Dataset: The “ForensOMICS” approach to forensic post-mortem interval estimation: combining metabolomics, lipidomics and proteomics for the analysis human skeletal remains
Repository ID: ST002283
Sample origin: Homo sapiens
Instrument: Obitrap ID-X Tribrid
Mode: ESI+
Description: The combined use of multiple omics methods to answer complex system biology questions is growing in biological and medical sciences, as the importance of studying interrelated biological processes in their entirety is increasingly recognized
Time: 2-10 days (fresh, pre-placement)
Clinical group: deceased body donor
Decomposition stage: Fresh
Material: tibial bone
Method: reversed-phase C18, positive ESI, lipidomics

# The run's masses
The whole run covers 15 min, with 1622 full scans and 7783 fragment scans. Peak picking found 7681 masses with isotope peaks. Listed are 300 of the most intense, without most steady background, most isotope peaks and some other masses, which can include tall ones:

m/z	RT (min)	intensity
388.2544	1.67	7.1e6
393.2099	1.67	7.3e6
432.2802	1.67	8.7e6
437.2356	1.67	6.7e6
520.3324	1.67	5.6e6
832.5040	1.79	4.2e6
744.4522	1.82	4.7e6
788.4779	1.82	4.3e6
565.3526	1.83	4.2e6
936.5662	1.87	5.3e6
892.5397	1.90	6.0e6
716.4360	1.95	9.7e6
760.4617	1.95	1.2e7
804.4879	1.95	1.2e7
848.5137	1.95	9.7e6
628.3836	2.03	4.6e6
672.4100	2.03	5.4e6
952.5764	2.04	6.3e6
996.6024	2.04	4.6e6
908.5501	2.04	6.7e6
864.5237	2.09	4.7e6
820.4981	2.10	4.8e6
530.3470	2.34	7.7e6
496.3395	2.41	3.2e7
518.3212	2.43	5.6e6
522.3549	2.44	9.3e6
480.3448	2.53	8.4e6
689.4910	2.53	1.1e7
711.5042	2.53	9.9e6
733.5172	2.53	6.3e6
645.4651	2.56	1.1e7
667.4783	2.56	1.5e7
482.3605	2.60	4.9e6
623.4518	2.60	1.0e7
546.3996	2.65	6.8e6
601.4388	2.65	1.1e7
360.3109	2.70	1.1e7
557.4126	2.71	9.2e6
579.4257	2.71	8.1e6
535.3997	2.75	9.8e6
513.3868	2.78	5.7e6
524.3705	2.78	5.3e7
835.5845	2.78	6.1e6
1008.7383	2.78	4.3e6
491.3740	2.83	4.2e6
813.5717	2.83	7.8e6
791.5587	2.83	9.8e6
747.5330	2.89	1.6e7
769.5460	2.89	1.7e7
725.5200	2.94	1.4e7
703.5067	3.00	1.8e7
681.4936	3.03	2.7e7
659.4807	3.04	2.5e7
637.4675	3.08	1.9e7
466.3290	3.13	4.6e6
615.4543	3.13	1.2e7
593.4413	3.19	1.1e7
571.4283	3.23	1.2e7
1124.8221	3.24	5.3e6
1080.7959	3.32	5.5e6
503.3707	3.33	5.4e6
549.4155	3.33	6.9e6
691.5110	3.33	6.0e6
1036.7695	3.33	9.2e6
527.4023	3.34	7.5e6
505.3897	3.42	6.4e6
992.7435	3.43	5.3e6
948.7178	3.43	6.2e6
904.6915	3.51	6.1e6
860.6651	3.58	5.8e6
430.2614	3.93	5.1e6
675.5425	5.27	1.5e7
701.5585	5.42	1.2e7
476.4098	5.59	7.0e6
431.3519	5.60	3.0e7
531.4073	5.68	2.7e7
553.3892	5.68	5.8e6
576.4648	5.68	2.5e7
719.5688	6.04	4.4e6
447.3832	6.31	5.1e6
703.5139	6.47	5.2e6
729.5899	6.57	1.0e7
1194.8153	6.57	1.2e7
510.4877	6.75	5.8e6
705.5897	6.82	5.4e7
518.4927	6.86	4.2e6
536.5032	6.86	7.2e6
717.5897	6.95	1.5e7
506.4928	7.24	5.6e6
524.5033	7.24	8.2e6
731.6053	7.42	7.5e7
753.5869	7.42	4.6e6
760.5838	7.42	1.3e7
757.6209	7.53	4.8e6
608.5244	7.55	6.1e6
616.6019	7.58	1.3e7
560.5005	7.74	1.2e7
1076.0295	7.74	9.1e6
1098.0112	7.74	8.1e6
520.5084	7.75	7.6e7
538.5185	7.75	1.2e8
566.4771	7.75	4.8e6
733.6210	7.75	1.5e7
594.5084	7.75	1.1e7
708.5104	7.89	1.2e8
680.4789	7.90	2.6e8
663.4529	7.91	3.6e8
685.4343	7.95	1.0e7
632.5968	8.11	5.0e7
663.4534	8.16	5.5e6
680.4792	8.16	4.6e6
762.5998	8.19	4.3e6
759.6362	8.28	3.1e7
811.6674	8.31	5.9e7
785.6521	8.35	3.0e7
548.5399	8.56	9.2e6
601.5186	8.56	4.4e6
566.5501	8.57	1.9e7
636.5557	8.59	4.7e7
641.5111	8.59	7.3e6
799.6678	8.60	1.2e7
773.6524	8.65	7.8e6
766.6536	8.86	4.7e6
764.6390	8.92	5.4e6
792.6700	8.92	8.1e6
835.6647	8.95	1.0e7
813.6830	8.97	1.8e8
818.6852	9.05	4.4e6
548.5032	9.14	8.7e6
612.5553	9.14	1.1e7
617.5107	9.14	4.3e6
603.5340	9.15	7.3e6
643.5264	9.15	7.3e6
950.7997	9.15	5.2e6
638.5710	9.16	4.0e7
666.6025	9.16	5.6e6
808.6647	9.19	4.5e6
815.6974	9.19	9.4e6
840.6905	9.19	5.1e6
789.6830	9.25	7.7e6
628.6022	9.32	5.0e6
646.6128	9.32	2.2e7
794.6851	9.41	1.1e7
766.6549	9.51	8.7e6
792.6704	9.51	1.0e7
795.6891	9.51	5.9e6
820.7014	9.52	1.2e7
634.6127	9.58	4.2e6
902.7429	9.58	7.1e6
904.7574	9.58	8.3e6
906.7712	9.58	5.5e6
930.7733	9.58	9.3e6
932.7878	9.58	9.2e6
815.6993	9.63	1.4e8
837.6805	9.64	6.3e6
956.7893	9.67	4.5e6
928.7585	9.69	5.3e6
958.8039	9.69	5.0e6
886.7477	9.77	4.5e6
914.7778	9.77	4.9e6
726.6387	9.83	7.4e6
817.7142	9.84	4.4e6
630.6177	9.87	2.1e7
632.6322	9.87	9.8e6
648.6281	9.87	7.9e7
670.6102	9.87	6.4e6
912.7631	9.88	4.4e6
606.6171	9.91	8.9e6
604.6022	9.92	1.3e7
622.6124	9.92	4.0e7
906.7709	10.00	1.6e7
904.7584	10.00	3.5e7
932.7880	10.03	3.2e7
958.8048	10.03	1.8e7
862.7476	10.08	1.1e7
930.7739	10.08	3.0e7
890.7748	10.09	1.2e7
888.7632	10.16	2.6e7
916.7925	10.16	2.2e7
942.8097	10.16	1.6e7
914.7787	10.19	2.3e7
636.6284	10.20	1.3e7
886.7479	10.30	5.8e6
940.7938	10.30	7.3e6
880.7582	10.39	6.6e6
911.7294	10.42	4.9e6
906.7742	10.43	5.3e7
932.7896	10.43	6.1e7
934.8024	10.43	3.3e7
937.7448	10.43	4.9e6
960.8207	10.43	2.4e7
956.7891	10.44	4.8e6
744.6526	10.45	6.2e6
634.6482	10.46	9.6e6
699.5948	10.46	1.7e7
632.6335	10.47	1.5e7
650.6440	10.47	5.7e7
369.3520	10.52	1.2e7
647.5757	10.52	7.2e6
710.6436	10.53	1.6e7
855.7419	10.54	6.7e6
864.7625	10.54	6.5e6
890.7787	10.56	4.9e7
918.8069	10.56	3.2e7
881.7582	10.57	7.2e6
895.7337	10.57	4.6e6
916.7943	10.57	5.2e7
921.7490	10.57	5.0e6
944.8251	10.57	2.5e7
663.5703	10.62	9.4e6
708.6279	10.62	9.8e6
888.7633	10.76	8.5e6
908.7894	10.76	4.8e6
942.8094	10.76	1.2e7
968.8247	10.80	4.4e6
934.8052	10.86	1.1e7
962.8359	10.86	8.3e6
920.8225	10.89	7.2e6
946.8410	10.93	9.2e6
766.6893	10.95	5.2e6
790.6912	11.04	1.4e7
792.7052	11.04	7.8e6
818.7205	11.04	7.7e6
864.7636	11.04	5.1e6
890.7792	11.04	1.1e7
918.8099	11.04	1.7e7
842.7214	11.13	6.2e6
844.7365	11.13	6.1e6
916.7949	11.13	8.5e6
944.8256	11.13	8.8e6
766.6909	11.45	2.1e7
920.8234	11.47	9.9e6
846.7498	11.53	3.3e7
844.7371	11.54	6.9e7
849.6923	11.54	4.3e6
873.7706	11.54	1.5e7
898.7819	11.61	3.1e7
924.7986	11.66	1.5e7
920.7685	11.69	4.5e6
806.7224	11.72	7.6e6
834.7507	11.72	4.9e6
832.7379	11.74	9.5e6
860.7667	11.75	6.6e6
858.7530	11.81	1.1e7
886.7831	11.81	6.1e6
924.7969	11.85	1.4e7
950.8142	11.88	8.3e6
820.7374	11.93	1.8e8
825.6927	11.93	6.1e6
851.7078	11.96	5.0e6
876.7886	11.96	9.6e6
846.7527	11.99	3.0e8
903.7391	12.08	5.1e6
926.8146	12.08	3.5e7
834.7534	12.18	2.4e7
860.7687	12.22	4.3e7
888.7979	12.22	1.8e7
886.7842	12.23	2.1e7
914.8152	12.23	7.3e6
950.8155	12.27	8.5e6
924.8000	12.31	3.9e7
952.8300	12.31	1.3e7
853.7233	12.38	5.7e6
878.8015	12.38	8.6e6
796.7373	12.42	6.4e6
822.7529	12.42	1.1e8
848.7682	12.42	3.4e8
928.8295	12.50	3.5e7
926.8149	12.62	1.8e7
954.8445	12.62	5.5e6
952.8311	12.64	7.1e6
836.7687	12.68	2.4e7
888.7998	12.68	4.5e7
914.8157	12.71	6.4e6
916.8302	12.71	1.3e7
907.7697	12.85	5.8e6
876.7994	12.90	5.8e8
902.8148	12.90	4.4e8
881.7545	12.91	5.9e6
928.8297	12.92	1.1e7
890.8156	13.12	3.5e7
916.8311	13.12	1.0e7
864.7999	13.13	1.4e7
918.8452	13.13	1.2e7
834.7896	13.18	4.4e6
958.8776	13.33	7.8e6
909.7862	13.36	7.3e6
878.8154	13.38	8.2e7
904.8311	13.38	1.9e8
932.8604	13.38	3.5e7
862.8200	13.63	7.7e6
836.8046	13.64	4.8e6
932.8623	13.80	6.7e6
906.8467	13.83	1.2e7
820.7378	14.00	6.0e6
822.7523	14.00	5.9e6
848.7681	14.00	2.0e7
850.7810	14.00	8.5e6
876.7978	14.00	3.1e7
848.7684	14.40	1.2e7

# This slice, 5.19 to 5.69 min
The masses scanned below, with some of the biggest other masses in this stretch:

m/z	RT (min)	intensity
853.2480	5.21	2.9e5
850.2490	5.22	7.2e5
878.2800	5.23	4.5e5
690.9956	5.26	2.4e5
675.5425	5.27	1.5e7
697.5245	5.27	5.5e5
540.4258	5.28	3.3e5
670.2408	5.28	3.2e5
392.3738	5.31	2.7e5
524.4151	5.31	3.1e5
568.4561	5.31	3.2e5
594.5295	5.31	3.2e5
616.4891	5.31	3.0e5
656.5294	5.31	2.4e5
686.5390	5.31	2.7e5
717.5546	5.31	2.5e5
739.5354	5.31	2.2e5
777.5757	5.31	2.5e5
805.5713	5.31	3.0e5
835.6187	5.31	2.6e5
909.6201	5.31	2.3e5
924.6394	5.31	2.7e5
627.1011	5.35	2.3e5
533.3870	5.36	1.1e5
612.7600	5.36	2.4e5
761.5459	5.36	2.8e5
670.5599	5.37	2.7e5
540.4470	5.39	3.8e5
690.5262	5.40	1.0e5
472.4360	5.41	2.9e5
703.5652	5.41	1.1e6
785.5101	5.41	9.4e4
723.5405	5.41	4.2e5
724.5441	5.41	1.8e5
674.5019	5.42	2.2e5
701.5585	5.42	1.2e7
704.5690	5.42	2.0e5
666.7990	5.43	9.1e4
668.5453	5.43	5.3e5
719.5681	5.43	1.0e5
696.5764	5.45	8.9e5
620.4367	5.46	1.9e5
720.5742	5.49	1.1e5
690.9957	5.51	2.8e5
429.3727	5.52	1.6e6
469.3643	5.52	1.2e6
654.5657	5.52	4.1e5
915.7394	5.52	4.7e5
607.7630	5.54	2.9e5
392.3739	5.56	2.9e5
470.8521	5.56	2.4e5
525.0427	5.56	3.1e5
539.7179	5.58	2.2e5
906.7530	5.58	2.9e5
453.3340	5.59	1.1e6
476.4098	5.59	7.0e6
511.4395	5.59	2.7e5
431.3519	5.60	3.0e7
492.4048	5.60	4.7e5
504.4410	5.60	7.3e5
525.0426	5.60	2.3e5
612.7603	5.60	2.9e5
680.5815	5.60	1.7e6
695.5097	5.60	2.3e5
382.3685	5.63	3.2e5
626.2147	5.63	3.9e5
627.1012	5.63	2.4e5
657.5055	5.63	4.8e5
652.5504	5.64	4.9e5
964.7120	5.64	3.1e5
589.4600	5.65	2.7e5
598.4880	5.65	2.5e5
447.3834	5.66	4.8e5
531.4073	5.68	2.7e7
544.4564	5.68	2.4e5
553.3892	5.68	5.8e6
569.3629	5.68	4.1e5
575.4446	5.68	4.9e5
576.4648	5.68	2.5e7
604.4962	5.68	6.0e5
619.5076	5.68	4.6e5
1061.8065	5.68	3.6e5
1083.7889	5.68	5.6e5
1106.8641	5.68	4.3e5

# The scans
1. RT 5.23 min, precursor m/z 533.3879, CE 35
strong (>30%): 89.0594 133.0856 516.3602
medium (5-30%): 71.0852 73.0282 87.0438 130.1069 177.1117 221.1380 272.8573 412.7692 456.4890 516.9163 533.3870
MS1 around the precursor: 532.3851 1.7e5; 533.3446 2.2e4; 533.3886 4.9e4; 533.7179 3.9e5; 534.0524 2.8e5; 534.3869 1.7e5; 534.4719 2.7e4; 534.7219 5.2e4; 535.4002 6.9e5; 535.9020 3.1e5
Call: Mass differences fit NH3 to 516.3602. By mass alone: 89.0594 C4H9O2+, 87.0438 C4H7O2+, 73.0282 C3H5O2+, 71.0852 C5H11+. Possible markers: 89.0594 (polyethylene glycol unit). The spectrum may be mixed.

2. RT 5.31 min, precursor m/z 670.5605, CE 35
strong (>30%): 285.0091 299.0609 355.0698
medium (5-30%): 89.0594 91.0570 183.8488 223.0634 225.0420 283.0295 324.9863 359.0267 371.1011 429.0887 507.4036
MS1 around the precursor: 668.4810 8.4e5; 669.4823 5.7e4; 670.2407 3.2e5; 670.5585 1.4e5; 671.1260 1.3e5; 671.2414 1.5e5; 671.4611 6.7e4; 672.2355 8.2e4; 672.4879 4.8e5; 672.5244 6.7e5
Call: Reads as siloxane background ion. The spectrum may be mixed.

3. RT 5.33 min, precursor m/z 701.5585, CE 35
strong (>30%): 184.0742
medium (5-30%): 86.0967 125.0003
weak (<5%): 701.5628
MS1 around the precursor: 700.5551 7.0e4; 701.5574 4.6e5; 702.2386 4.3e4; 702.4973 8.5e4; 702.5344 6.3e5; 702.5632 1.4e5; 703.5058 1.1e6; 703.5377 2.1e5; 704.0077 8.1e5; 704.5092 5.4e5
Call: Lipid SM 34:2;O2 (C39H77N2O6P, [M+H]+); chains and positions are not fixed.
Fragment ions:
- 701.5628: precursor
- 125.0003: C2H6O4P+
- 86.0967: C5H12N+

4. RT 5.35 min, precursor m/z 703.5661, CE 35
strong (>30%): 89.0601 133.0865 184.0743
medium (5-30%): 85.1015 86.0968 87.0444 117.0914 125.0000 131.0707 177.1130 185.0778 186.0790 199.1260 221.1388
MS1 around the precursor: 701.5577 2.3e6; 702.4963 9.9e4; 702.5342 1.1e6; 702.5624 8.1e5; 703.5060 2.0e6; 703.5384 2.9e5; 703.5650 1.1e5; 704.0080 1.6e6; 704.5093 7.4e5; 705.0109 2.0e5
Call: A weak lead: SM 34:2;O2, C39H77N2O6P, [M+H]+. The selected precursor is its M+2 isotope peak. The spectrum may be mixed.

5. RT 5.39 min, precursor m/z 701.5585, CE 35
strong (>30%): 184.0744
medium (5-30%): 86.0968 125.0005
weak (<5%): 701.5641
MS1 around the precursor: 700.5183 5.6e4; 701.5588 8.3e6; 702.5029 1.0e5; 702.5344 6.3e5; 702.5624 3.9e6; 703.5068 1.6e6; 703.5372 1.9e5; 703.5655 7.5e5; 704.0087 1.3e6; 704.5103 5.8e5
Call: Lipid SM 34:2;O2 (C39H77N2O6P, [M+H]+); chains and positions are not fixed.
Fragment ions:
- 701.5641: precursor
- 86.0968: C5H12N+

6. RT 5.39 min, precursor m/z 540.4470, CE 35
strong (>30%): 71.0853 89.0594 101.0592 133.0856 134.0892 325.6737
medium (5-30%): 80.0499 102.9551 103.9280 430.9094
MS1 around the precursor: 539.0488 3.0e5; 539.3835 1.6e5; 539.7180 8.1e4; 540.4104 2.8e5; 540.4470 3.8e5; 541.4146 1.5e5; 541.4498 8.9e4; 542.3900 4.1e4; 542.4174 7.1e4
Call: Best ion formula, uncertain: C28H62NO8+.
Fragment ions:
- 101.0592: C5H9O2+
- 71.0853: C5H11+

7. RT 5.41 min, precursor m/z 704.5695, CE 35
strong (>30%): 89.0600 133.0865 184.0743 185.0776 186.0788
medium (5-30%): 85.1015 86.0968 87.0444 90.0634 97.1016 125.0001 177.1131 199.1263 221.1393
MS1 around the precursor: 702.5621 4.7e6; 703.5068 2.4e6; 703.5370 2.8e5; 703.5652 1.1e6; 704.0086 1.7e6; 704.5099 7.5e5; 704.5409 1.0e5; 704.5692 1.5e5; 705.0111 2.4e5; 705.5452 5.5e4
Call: By mass alone: 89.0600 C4H9O2+, 87.0444 C4H7O2+, 86.0968 C5H12N+, 85.1015 C6H13+. Possible markers: 89.0600 (polyethylene glycol unit). The spectrum may be mixed.

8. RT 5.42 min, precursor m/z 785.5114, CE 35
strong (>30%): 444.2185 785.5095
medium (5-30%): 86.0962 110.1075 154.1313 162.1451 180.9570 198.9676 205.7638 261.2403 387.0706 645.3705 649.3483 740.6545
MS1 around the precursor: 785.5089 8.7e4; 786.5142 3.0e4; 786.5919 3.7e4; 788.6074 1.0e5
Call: By mass alone: 86.0962 C5H12N+. Possible markers: 86.0962 (leucine or isoleucine immonium).

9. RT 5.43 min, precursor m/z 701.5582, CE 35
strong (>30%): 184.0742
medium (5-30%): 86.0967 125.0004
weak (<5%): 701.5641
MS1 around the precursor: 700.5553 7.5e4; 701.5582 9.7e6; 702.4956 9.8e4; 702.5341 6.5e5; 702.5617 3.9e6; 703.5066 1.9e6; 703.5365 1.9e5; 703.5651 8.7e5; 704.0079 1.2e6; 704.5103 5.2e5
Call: Lipid SM 34:2;O2 (C39H77N2O6P, [M+H]+); chains and positions are not fixed.
Fragment ions:
- 701.5641: precursor
- 125.0004: C2H6O4P+
- 86.0967: C5H12N+

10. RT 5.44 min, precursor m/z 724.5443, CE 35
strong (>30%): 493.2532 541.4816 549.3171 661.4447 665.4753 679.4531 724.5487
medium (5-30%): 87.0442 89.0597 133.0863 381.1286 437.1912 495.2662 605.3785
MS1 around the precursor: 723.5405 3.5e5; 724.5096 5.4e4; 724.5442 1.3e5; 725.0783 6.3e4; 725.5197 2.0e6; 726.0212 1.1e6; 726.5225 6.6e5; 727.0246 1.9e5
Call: Best ion formula, uncertain: C39H77N2NaO6P+. The selected precursor is its M+1 isotope peak.

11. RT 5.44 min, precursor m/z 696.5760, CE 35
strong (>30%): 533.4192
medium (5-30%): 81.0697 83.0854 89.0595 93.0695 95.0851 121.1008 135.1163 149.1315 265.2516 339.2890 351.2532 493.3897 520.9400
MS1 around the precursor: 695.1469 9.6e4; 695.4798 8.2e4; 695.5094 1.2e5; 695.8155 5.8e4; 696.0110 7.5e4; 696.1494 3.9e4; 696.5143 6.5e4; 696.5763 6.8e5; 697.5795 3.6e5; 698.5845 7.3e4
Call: Best ion formula, uncertain: C41H78NO7+. This scan alone may not settle the call. Some main peaks are unassigned, so the spectrum may be mixed.

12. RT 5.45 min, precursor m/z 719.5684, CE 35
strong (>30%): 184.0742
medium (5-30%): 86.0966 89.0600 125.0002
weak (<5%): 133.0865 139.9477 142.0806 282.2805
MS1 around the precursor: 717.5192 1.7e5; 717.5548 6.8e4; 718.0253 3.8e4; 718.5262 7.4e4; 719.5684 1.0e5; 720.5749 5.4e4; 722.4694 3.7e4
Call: Likely formula C39H79N2O7P ([M+H]+, ion C39H80N2O7P+).
Fragment ions:
- 125.0002: C2H6O4P+
- 86.0966: C5H12N+

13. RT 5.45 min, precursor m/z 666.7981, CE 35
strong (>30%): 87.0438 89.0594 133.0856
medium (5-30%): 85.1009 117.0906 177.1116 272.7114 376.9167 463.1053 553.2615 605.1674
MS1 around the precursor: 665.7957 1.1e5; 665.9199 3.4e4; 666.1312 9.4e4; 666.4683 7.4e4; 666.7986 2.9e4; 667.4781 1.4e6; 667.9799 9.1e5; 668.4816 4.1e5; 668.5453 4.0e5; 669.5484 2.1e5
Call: By mass alone: 117.0906 C6H13O2+, 89.0594 C4H9O2+, 87.0438 C4H7O2+, 85.1009 C6H13+. Possible markers: 89.0594 (polyethylene glycol unit). The spectrum may be mixed.

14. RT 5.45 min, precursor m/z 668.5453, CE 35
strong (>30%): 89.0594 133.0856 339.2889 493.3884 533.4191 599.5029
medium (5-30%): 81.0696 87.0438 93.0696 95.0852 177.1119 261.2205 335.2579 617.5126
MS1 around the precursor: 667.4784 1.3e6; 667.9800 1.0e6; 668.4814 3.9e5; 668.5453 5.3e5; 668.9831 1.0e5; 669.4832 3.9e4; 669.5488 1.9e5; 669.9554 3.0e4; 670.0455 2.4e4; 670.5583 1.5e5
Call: Best ion formula, uncertain: C39H74NO7+. This scan alone may not settle the call. The spectrum may be mixed.
Fragment ions:
- 493.3884: C30H53O5+
- 339.2889: C21H39O3+
- 335.2579: C21H35O3+
- 261.2205: C18H29O+
- 95.0852: C7H11+
- 93.0696: C7H9+
- 87.0438: C4H7O2+
- 81.0696: C6H9+

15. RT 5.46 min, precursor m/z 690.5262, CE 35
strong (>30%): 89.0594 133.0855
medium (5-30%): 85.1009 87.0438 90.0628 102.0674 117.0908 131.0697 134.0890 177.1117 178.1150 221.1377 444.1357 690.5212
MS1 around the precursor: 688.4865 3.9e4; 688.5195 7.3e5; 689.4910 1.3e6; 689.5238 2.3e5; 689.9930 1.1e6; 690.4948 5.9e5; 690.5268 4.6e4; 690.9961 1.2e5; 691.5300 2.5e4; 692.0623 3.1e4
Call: Best ion formula, uncertain: C39H73NNaO7+. This ion alone may not settle the call. The spectrum may be mixed.
Fragment ions:
- 690.5212: precursor
- 131.0697: C6H11O3+
- 117.0908: C6H13O2+
- 87.0438: C4H7O2+
- 85.1009: C6H13+

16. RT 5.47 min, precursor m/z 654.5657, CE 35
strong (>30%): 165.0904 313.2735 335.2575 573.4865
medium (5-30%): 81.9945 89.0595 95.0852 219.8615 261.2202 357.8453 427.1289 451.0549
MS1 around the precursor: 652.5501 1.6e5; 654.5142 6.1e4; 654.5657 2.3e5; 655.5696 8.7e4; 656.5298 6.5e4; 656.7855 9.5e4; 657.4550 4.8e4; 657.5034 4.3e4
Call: Best ion formula, uncertain: C39H76NO6+.
Fragment ions:
- 573.4865: C37H65O4+
- 335.2575: C21H35O3+
- 313.2735: C19H37O3+
- 261.2202: C18H29O+
- 165.0904: C10H13O2+
- 95.0852: C7H11+

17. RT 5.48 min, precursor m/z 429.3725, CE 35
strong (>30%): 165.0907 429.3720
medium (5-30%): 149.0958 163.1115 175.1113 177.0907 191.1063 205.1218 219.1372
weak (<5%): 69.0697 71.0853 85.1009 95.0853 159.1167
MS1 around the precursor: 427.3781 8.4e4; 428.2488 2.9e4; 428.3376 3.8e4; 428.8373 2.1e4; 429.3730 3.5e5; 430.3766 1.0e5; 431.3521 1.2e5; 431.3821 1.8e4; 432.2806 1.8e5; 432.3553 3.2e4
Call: Ion formula C29H49O2+; adduct and structure open.
Fragment ions:
- 429.3720: precursor
- 219.1372: C14H19O2+
- 205.1218: C13H17O2+
- 191.1063: C12H15O2+
- 177.0907: C11H13O2+
- 175.1113: C12H15O+
- 165.0907: C10H13O2+
- 163.1115: C11H15O+
- 159.1167: C12H15+
- 149.0958: C10H13O+
- 71.0853: C5H11+
- 69.0697: C5H9+

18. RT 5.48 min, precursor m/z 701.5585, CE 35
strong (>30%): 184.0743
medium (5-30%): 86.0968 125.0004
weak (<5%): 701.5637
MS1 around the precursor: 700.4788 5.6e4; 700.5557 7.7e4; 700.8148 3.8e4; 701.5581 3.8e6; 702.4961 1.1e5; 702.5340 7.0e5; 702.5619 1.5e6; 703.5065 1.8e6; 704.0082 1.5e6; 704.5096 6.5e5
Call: Likely formula C39H77N2O6P ([M+H]+, ion C39H78N2O6P+).
Fragment ions:
- 701.5637: precursor
- 125.0004: C2H6O4P+
- 86.0968: C5H12N+

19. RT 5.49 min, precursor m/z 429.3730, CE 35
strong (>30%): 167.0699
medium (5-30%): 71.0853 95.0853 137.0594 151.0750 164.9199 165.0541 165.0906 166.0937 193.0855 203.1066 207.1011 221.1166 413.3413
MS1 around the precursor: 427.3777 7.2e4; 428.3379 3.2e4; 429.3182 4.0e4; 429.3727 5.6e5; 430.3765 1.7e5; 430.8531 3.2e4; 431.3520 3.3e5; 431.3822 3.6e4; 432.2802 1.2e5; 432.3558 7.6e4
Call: Ion formula C29H49O2+; adduct and structure open. This scan alone may not settle the call. Some main peaks are unassigned, so the spectrum may be mixed.

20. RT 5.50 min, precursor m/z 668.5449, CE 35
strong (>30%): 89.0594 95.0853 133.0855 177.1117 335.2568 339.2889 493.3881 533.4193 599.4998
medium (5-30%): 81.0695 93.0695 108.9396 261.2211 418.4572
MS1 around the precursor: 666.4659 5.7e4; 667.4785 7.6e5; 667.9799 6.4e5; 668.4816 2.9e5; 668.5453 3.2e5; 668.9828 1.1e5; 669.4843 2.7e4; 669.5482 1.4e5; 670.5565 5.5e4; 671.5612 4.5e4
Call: Best ion formula, uncertain: C39H74NO7+. The spectrum may be mixed.
Fragment ions:
- 493.3881: C30H53O5+
- 339.2889: C21H39O3+
- 335.2568: C21H35O3+
- 261.2211: C18H29O+
- 95.0853: C7H11+
- 93.0695: C7H9+
- 81.0695: C6H9+

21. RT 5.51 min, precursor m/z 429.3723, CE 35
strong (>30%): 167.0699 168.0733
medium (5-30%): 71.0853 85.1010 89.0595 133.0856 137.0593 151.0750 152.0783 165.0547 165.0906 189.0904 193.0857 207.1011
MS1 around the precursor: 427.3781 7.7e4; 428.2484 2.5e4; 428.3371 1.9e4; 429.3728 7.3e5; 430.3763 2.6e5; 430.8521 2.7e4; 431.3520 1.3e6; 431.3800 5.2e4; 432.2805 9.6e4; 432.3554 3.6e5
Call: Ion formula C29H49O2+; adduct and structure open. This scan alone may not settle the call. Some main peaks are unassigned, so the spectrum may be mixed.

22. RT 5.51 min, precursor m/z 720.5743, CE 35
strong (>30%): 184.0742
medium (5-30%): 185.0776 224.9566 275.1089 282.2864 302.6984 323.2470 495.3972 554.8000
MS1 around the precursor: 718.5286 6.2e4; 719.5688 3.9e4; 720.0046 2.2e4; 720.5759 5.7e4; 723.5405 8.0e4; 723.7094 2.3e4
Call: Probably SM 34:1;O3, C39H79N2O7P, as [M+H]+. The selected precursor is its M+1 isotope peak.

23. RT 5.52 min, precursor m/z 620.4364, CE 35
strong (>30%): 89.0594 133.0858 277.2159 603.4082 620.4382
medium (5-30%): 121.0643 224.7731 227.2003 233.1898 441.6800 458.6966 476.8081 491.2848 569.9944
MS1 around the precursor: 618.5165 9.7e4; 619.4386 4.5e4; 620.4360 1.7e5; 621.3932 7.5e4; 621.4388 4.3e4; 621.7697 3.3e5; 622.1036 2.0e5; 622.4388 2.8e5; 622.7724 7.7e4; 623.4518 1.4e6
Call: Likely formula C32H58O10 ([M+NH4]+, ion C32H62NO10+).
Chance of each structure for C32H58O10 [M+NH4]+:
- Igepal CA, CC(C)(C)CC(C)(C)c1ccc(OCCOCCOCCOCCOCCOCCOCCOCCOCCO)cc1: 36%
- CCCCCCCCc1ccc(OCCOCCOCCOCCOCCOCCOCCOCCOCCO)cc1: 17%
- CCCCCCCCc1ccccc1OCCOCCOCCOCCOCCOCCOCCOCCOCCO: 3%
- something else: 44%
Fragment ions:
- 620.4382: precursor
- 603.4082: C32H59O10+ (NH3 lost)
- 491.2848: C24H43O10+
- 277.2159: C18H29O2+
- 233.1898: C16H25O+
- 227.2003: C14H27O2+
- 121.0643: C8H9O+
- 89.0594: C4H9O2+

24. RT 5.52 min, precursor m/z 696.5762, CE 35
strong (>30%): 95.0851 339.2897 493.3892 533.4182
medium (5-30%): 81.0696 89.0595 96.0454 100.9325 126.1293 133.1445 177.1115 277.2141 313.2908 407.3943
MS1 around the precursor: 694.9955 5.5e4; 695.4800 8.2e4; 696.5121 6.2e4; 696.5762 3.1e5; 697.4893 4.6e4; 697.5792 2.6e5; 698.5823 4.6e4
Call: Best ion formula, uncertain: C41H78NO7+.

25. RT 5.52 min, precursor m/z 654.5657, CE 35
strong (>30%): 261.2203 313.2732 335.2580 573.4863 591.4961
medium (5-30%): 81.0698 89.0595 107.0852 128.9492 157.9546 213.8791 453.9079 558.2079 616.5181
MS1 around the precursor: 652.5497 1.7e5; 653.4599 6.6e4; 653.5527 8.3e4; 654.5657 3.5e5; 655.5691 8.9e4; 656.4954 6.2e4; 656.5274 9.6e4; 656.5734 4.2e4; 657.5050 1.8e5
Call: Likely formula C39H72O6 ([M+NH4]+, ion C39H76NO6+).
Fragment ions:
- 591.4961: C37H67O5+
- 573.4863: C37H65O4+
- 335.2580: C21H35O3+
- 313.2732: C19H37O3+
- 261.2203: C18H29O+
- 107.0852: C8H11+
- 81.0698: C6H9+

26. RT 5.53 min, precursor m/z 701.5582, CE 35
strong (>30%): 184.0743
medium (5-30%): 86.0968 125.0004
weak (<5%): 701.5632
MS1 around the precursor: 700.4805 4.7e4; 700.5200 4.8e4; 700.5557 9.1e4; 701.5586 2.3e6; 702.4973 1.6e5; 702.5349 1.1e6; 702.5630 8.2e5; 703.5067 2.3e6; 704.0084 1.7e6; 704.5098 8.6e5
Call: Lipid SM 34:2;O2 (C39H77N2O6P, [M+H]+); chains and positions are not fixed.
Fragment ions:
- 701.5632: precursor
- 125.0004: C2H6O4P+
- 86.0968: C5H12N+

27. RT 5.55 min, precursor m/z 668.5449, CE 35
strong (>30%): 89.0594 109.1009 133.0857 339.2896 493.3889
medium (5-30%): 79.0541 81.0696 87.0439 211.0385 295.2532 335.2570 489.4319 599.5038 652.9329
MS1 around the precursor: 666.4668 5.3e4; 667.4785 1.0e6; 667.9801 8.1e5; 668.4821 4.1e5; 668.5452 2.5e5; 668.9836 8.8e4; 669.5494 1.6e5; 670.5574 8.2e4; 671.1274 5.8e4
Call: Best ion formula, uncertain: C39H74NO7+. The spectrum may be mixed.
Fragment ions:
- 493.3889: C30H53O5+
- 339.2896: C21H39O3+
- 335.2570: C21H35O3+
- 109.1009: C8H13+
- 87.0439: C4H7O2+
- 81.0696: C6H9+
- 79.0541: C6H7+

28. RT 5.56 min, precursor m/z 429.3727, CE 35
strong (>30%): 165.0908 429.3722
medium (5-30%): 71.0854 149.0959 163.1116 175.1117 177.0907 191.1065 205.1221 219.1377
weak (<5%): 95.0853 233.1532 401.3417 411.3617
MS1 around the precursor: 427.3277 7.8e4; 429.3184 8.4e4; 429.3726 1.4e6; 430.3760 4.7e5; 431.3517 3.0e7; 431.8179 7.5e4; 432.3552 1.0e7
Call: Ion formula C29H49O2+; adduct and structure open. Class: Prenol lipids.
Fragment ions:
- 429.3722: precursor
- 233.1532: C15H21O2+
- 219.1377: C14H19O2+
- 205.1221: C13H17O2+
- 191.1065: C12H15O2+
- 177.0907: C11H13O2+
- 175.1117: C12H15O+
- 165.0908: C10H13O2+
- 163.1116: C11H15O+
- 149.0959: C10H13O+
- 95.0853: C7H11+
- 71.0854: C5H11+

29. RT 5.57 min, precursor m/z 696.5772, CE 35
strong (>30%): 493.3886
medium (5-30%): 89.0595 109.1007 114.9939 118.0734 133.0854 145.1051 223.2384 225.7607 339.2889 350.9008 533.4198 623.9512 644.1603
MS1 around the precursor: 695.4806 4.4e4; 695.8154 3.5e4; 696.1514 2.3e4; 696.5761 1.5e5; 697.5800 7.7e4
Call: Best ion formula, uncertain: C41H78NO7+.
Fragment ions:
- 493.3886: C30H53O5+
- 339.2889: C21H39O3+
- 109.1007: C8H13+

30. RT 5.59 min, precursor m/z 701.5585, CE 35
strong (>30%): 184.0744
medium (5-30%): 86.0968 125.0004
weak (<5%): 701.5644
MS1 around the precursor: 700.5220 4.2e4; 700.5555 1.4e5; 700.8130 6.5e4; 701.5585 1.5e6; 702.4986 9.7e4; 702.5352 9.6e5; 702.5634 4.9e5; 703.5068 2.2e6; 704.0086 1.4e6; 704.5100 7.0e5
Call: Lipid SM 34:2;O2 (C39H77N2O6P, [M+H]+); chains and positions are not fixed.
Fragment ions:
- 701.5644: precursor
- 86.0968: C5H12N+

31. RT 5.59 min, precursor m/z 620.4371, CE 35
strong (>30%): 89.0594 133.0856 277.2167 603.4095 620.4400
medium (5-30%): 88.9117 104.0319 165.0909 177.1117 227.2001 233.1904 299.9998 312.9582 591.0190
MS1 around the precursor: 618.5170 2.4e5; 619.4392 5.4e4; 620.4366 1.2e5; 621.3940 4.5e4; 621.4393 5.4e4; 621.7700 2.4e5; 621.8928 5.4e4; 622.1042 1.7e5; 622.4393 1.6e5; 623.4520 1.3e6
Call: Mass differences fit NH3 to 603.4095. By mass alone: 165.0909 C10H13O2+, 89.0594 C4H9O2+. Possible markers: 89.0594 (polyethylene glycol unit).

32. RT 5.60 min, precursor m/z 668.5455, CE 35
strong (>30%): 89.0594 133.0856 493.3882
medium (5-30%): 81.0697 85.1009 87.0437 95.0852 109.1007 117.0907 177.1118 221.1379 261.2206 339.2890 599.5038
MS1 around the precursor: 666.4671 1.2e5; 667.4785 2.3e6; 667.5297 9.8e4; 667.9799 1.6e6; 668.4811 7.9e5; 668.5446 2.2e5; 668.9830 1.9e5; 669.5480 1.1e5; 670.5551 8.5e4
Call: Best ion formula, uncertain: C39H74NO7+. The spectrum may be mixed.
Fragment ions:
- 493.3882: C30H53O5+
- 339.2890: C21H39O3+
- 261.2206: C18H29O+
- 117.0907: C6H13O2+
- 109.1007: C8H13+
- 95.0852: C7H11+
- 87.0437: C4H7O2+
- 85.1009: C6H13+
- 81.0697: C6H9+

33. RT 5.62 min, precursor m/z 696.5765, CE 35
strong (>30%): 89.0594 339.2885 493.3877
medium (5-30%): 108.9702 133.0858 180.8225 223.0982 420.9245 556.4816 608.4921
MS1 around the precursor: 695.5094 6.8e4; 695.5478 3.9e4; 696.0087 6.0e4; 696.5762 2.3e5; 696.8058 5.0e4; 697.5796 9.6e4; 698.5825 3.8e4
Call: Best ion formula, uncertain: C41H78NO7+.
Fragment ions:
- 493.3877: C30H53O5+
- 339.2885: C21H39O3+
- 223.0982: C15H13NO+•

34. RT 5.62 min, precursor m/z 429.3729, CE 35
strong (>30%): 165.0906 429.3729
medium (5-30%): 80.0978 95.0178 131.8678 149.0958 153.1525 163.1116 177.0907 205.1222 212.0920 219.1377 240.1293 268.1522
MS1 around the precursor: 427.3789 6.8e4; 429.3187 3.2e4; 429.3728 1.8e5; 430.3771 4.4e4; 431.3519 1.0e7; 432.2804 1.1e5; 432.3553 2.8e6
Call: Ion formula C29H49O2+; adduct and structure open.
Chance of each structure for C29H48O2 [M+H]+:
- Cc1c(C)c2c(c(C)c1O)CCC(C)(C=CCC(C)CCCC(C)CCCC(C)C)O2: 26%
- something else: 74%
Fragment ions:
- 429.3729: precursor
- 219.1377: C14H19O2+
- 205.1222: C13H17O2+
- 177.0907: C11H13O2+
- 165.0906: C10H13O2+
- 163.1116: C11H15O+
- 149.0958: C10H13O+

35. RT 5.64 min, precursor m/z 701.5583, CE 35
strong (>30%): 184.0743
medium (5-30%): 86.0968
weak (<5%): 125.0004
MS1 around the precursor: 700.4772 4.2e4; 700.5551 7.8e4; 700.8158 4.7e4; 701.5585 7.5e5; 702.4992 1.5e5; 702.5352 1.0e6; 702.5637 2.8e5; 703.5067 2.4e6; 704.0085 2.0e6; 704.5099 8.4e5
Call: Lipid SM 34:2;O2 (C39H77N2O6P, [M+H]+); chains and positions are not fixed.
Fragment ions:
- 125.0004: C2H6O4P+
- 86.0968: C5H12N+

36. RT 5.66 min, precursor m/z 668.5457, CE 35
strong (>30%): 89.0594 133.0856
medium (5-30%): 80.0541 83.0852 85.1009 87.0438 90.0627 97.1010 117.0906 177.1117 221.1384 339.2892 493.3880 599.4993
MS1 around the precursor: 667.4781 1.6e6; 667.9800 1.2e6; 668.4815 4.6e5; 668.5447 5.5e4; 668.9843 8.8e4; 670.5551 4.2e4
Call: Likely formula C39H70O7 ([M+NH4]+, ion C39H74NO7+). The spectrum may be mixed.
Fragment ions:
- 493.3880: C30H53O5+
- 339.2892: C21H39O3+
- 117.0906: C6H13O2+
- 97.1010: C7H13+
- 87.0438: C4H7O2+
- 85.1009: C6H13+
- 83.0852: C6H11+

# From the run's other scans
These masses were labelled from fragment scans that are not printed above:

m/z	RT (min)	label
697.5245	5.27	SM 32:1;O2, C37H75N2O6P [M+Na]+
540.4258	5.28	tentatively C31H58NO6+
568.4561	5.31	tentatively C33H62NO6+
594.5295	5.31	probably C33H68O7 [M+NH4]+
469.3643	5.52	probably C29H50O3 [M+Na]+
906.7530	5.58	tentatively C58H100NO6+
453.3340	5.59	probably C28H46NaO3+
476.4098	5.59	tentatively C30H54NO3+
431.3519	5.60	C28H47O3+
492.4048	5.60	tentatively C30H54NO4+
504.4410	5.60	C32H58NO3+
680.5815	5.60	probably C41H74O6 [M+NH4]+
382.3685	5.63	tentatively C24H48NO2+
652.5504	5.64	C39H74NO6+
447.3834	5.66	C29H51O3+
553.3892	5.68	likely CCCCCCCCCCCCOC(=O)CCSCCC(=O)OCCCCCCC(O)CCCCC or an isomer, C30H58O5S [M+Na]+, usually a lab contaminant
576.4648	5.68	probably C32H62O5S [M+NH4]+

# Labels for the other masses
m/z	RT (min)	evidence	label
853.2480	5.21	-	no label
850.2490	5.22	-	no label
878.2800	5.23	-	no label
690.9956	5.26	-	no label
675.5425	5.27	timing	probably [M+H]+ of the molecule that gives 697.5245 (SM 32:1;O2)
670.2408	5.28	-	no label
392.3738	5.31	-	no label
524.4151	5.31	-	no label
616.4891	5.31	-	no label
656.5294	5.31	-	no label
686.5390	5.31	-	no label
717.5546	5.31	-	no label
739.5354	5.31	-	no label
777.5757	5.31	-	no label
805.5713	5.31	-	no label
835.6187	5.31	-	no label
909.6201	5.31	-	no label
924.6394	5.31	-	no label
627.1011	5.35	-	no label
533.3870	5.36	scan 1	no label
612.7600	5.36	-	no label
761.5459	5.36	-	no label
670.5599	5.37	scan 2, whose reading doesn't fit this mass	no label
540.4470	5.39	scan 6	tentatively C28H62NO8+
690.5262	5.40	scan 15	tentatively C39H73NNaO7+ (the spectrum may be mixed)
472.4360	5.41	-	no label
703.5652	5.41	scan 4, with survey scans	probably an isotope peak of 701.5585
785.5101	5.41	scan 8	no label
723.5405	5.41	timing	probably [M+Na]+ of the molecule that gives 701.5585 (SM 34:2;O2)
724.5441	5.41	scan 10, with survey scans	probably an isotope peak of 723.5405
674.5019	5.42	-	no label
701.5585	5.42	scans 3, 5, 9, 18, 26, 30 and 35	SM 34:2;O2, C39H77N2O6P [M+H]+
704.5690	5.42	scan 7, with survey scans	probably an isotope peak of 701.5585
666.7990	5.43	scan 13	no label
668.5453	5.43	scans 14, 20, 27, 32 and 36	probably C39H70O7 [M+NH4]+ (the spectrum may be mixed)
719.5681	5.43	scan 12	probably C39H79N2O7P [M+H]+
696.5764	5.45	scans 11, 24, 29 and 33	tentatively C41H78NO7+ (the spectrum may be mixed)
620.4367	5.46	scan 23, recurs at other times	probably C32H58O10 [M+NH4]+ (perhaps background, or a peak's tail)
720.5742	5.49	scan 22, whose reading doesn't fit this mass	no label
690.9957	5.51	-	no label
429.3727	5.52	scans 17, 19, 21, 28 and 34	C29H49O2+
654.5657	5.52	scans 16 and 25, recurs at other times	probably C39H72O6 [M+NH4]+ (perhaps background, or a peak's tail)
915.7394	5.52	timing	probably [2M+Na]+ of the molecule that gives 469.3643 (C29H50O3)
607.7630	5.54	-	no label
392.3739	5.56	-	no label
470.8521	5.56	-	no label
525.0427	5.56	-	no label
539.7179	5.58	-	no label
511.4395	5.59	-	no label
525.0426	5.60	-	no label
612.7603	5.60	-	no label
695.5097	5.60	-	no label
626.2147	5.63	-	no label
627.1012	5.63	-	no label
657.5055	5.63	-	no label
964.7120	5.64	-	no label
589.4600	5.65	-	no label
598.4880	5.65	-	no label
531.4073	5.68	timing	probably [M+H]+ of the molecule that gives 553.3892 (likely CCCCCCCCCCCCOC(=O)CCSCCC(=O)OCCCCCCC(O)CCCCC or an isomer), usually a lab contaminant
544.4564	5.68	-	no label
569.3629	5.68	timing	probably [M+K]+ of the molecule that gives 553.3892 (likely CCCCCCCCCCCCOC(=O)CCSCCC(=O)OCCCCCCC(O)CCCCC or an isomer), usually a lab contaminant
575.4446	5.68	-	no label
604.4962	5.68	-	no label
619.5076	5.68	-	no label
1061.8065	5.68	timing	probably [2M+H]+ of the molecule that gives 553.3892 (likely CCCCCCCCCCCCOC(=O)CCSCCC(=O)OCCCCCCC(O)CCCCC or an isomer), usually a lab contaminant
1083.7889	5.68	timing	probably [2M+Na]+ of the molecule that gives 553.3892 (likely CCCCCCCCCCCCOC(=O)CCSCCC(=O)OCCCCCCC(O)CCCCC or an isomer), usually a lab contaminant
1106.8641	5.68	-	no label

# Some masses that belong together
- At 5.27 min, 2 masses probably come from one molecule, SM 32:1;O2 (C37H75N2O6P): 697.5245 [M+Na]+ and 675.5425 [M+H]+.
- At 5.42 min, 2 masses probably come from one molecule, SM 34:2;O2 (C39H77N2O6P): 701.5585 [M+H]+ and 723.5405 [M+Na]+.
- At 5.52 min, 2 masses probably come from one molecule, C29H50O3: 469.3643 [M+Na]+ and 915.7394 [2M+Na]+.
- At 5.68 min, 5 masses probably come from one molecule, likely CCCCCCCCCCCCOC(=O)CCSCCC(=O)OCCCCCCC(O)CCCCC or an isomer (C30H58O5S), usually a lab contaminant: 553.3892 [M+Na]+, 531.4073 [M+H]+, 569.3629 [M+K]+, 1061.8065 [2M+H]+ and 1083.7889 [2M+Na]+.